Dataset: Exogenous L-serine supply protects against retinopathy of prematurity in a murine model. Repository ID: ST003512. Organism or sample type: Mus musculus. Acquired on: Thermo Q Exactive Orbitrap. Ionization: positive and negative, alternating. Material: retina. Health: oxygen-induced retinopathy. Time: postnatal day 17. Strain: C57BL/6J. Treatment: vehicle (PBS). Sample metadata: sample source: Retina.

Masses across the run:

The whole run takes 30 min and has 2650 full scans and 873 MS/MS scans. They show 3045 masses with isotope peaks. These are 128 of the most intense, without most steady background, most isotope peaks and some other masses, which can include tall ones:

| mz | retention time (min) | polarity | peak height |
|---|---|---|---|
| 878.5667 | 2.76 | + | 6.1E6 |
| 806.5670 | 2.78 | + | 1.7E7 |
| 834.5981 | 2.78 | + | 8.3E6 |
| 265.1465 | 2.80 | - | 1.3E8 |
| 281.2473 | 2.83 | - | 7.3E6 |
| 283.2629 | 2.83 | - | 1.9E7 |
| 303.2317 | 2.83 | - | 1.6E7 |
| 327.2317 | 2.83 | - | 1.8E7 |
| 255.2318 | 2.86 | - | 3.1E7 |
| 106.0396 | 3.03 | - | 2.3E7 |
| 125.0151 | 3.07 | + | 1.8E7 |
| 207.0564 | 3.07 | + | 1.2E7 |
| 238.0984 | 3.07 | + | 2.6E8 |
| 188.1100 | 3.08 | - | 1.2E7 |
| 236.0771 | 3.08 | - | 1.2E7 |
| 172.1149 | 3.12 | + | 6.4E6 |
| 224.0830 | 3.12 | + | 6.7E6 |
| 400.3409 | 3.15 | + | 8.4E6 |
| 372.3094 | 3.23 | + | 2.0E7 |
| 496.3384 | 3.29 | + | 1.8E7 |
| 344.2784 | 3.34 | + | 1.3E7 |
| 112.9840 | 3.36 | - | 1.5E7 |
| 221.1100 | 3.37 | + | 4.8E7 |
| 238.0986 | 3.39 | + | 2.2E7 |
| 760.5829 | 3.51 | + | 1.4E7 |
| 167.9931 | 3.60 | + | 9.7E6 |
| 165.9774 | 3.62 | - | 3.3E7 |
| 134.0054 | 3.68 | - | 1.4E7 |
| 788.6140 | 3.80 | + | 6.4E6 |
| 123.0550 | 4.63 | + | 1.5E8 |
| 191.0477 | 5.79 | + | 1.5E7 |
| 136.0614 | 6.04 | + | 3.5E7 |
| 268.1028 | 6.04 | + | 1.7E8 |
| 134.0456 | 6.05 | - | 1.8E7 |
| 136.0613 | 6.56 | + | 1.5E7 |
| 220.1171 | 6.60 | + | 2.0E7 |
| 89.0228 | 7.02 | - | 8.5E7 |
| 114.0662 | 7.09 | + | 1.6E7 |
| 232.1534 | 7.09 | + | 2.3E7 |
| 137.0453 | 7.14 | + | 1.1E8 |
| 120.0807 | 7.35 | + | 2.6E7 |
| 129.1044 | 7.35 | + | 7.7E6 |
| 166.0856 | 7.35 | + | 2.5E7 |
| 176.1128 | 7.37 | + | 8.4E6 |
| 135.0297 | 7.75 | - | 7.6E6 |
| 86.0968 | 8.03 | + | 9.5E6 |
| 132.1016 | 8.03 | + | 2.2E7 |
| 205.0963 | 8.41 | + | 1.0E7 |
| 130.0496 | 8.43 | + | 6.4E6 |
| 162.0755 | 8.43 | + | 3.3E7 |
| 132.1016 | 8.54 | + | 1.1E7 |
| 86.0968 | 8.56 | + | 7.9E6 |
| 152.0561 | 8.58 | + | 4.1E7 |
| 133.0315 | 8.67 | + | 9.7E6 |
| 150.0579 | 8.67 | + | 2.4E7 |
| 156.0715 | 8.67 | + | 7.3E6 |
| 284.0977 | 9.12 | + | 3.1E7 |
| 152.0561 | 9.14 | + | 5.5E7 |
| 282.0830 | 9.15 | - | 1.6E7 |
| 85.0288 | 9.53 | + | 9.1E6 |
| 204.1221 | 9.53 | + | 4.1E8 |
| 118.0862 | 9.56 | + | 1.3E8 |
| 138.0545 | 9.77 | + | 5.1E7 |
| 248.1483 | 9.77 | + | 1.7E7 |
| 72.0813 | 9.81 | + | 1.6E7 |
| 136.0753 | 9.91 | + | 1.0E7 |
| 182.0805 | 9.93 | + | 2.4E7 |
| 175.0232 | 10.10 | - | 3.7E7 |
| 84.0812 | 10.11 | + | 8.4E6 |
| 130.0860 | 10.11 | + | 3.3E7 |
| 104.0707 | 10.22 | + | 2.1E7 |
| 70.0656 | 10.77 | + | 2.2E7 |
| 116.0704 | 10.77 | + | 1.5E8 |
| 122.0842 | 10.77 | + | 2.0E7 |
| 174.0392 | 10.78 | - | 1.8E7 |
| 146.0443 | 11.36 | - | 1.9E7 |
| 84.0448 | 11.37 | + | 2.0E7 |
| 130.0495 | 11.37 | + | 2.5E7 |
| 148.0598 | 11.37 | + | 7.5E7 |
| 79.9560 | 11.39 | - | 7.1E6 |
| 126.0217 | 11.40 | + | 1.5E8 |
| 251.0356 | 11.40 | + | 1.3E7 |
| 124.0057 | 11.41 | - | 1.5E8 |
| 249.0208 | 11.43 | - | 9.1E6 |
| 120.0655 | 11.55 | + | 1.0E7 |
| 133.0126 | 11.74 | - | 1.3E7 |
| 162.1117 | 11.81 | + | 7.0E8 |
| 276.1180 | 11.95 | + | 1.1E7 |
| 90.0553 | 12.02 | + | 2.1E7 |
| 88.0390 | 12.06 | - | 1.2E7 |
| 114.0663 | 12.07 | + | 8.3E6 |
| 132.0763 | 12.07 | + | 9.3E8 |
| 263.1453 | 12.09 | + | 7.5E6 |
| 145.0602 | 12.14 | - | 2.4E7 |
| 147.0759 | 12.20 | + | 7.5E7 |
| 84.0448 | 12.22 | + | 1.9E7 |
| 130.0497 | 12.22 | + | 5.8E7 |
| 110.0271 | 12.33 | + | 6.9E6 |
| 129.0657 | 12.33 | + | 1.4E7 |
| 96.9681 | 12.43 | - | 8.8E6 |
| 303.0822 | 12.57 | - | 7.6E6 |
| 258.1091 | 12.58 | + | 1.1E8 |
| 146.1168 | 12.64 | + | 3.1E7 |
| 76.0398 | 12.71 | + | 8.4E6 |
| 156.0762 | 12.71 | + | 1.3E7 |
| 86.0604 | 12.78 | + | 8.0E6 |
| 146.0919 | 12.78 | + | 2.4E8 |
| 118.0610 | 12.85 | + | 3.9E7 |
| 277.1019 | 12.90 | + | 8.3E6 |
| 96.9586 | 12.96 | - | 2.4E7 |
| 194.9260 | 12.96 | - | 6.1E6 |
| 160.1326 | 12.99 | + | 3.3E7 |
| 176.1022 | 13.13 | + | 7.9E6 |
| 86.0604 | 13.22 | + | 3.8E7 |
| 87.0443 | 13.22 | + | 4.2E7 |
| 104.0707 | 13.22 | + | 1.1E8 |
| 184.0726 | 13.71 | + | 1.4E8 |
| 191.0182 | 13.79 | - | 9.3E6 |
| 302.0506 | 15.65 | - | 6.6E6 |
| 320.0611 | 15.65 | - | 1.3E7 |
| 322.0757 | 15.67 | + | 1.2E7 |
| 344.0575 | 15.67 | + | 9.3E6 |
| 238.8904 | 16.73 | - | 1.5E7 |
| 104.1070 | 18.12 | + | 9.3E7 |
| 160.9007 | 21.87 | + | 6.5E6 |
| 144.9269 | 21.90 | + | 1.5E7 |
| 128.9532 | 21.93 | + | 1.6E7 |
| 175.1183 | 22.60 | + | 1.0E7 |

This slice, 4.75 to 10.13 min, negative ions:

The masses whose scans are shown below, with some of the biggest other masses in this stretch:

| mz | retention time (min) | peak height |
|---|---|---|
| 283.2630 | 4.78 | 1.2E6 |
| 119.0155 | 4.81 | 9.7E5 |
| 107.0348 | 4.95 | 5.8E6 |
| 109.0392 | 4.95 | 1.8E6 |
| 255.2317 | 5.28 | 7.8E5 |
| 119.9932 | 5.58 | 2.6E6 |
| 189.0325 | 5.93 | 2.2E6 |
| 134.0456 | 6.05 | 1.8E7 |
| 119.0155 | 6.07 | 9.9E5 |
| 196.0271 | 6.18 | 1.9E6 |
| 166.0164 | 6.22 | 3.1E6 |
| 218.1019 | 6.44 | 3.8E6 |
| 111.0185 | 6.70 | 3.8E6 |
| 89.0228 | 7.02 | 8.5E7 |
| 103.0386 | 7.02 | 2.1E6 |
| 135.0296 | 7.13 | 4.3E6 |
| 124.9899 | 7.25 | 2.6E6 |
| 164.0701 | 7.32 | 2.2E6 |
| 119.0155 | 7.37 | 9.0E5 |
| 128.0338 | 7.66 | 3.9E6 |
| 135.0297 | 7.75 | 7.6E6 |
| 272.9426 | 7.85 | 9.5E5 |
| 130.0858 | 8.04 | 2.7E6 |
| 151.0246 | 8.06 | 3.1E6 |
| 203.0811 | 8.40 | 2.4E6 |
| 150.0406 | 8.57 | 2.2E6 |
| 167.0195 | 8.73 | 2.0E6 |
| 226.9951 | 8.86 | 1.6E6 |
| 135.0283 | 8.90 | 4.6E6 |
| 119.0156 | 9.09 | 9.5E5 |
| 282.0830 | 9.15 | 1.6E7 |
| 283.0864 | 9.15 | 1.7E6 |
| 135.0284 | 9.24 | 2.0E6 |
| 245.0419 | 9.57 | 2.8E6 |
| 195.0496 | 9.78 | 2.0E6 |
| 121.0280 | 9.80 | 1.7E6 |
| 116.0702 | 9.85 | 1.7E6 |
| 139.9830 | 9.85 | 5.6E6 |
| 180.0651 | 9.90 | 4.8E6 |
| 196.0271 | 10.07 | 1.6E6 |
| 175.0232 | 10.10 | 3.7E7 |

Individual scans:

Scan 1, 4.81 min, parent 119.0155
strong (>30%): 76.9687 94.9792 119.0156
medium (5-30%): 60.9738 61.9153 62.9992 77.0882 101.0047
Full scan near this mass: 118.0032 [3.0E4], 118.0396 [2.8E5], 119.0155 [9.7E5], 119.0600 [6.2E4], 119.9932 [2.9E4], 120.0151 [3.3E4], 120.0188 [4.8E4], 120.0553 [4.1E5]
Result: Likely inorganic or metal-containing ion.

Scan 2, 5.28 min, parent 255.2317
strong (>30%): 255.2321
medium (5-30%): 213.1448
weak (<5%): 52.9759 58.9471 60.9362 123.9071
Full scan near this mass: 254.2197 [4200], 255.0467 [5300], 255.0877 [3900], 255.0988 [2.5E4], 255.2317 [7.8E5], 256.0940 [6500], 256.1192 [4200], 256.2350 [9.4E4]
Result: Best ion formula, uncertain: C16H31O2-.

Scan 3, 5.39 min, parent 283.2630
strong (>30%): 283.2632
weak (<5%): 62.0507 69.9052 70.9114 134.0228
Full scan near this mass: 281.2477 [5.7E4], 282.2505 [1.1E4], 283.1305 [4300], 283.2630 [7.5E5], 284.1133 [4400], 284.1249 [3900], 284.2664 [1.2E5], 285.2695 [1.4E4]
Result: Ion formula C18H35O2-; adduct and structure open.

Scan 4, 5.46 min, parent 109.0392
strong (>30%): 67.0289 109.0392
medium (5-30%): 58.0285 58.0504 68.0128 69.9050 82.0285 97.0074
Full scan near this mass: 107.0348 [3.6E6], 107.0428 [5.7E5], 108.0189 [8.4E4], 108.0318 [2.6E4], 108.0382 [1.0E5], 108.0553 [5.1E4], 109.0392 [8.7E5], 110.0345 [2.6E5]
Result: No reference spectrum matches. Formula: undetermined. Neutral losses: HCN to 82.0285, C2H2O to 67.0289.

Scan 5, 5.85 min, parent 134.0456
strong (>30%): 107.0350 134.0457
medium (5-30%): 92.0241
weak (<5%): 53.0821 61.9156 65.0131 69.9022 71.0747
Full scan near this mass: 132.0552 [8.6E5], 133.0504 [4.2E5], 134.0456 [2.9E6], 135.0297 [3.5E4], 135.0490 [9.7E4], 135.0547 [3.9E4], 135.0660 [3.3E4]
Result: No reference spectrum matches. Formula candidates: C4H8NO4-, score 0.35. Neutral losses: HCN to 107.0350.

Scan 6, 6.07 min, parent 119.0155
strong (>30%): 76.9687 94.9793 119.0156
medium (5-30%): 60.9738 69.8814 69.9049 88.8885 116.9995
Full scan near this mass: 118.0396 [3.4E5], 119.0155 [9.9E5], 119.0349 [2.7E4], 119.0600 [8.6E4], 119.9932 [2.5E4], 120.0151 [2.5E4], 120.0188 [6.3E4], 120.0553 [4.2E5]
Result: Likely inorganic or metal-containing ion.

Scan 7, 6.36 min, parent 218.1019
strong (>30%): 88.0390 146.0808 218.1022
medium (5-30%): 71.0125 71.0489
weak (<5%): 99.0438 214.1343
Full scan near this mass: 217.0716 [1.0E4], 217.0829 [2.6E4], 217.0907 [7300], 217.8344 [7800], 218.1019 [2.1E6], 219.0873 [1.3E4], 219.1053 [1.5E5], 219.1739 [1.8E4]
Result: pantothenic acid, CC(C)(CO)C(O)C(=O)NCCC(=O)O; C9H17NO5, [M-H]-. No standard was run.

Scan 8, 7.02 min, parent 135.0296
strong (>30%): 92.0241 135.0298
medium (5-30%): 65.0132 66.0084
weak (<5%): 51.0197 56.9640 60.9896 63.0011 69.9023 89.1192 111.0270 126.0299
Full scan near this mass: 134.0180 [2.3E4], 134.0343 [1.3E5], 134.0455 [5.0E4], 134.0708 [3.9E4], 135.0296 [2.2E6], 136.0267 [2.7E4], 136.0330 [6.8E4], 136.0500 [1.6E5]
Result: Best ion formula, uncertain: C4H7O5-. This spectrum alone may not be enough to confirm it. Some main peaks are unassigned, so the spectrum may be mixed.

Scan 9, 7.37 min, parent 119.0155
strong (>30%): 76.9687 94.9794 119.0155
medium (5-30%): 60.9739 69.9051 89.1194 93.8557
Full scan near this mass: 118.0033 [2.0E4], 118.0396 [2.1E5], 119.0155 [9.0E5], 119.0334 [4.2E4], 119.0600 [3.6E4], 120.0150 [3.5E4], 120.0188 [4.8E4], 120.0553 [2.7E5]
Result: Likely inorganic or metal-containing ion.

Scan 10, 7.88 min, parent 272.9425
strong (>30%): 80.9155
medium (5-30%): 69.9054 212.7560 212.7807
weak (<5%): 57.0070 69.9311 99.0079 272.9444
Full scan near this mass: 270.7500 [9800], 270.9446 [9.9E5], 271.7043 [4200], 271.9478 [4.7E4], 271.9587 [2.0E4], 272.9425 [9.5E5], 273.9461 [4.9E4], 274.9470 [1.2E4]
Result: Likely inorganic or metal-containing ion.

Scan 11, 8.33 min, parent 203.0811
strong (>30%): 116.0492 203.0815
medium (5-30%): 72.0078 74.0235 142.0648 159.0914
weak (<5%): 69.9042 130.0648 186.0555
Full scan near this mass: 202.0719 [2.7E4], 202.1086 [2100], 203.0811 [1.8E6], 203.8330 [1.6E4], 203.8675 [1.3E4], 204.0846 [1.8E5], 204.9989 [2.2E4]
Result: Best ion formula, uncertain: C11H11N2O2-. This spectrum alone may not be enough to confirm it.

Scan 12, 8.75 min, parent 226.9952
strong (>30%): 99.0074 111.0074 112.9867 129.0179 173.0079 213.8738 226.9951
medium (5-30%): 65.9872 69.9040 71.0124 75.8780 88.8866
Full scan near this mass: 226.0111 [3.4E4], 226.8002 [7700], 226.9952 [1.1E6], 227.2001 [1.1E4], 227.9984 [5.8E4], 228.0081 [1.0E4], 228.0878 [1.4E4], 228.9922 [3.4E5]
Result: Best ion formula, uncertain: C6H8ClO7-. A better scan would help confirm this.

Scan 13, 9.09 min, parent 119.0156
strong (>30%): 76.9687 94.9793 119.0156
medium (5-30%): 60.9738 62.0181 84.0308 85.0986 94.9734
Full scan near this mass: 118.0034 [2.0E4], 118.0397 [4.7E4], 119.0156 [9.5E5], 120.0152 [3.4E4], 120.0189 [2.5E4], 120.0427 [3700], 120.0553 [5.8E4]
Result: Likely inorganic or metal-containing ion.

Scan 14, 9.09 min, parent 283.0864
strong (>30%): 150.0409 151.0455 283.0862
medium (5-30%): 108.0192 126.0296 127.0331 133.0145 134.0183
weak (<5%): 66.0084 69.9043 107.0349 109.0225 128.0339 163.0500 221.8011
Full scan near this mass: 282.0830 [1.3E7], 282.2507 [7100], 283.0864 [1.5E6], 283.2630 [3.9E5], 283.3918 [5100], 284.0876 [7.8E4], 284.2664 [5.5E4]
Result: [M-H]- of C10H13N5O5, probably Guanosine, Nc1nc2c(ncn2C2OC(CO)C(O)C2O)c(=O)[nH]1. Class: Purine nucleosides. The selected precursor is its M+1 isotope peak.

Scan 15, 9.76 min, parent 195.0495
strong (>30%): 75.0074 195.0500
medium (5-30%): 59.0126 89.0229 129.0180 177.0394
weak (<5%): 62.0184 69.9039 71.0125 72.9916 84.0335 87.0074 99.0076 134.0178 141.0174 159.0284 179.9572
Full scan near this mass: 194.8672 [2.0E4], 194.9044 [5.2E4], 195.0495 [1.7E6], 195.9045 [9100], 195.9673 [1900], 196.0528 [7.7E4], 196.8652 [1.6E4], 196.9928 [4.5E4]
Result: Best ion formula, uncertain: C6H11O7-. This spectrum alone may not be enough to confirm it.

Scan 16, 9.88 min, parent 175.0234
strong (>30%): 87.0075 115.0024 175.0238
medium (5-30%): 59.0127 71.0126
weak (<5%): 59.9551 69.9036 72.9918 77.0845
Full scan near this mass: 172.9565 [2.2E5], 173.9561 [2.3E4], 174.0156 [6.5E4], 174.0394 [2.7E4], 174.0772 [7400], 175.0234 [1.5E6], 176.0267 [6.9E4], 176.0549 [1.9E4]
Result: Best ion formula, uncertain: C6H7O6-. This spectrum alone may not be enough to confirm it.

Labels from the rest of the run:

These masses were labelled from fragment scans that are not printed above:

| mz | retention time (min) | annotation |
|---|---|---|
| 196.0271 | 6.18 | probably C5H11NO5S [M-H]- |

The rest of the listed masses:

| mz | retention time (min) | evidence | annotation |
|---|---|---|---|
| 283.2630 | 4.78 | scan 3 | probably C18H35O2- |
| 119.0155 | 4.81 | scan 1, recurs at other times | probably an inorganic or metal-containing ion (perhaps background, or a peak's tail) |
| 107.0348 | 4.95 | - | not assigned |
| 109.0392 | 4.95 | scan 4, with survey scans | probably an isotope peak of 106.0396 |
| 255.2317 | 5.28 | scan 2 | tentatively C16H31O2- |
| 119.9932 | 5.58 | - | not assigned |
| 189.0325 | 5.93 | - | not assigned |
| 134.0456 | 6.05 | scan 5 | not assigned |
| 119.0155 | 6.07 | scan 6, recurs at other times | probably an inorganic or metal-containing ion (perhaps background, or a peak's tail) |
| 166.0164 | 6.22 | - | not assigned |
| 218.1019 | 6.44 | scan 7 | likely pantothenic acid, C9H17NO5 [M-H]- |
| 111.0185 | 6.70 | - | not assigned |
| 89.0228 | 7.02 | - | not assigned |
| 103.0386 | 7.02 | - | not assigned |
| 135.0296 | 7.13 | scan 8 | tentatively C4H7O5- (the spectrum may be mixed) |
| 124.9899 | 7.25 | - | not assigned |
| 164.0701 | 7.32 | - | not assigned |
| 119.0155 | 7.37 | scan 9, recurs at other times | probably an inorganic or metal-containing ion (perhaps background, or a peak's tail) |
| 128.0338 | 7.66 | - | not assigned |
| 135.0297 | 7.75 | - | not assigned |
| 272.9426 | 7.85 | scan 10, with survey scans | probably an isotope peak of 270.9447 |
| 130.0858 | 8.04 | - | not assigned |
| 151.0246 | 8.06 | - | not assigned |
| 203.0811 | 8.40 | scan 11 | tentatively C11H11N2O2- |
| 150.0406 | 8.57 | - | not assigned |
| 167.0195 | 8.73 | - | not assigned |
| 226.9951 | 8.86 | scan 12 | tentatively C6H8ClO7- |
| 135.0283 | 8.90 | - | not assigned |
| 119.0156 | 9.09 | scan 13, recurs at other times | probably an inorganic or metal-containing ion (perhaps background, or a peak's tail) |
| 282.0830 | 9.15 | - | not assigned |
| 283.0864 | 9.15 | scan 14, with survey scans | probably an isotope peak of 282.0830 |
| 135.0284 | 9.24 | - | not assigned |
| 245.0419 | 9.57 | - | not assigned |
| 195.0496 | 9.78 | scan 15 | tentatively C6H11O7- |
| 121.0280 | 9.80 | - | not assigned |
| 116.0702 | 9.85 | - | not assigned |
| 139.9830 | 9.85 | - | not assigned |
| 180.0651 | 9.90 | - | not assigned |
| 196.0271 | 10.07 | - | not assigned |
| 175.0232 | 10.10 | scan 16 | tentatively C6H7O6- |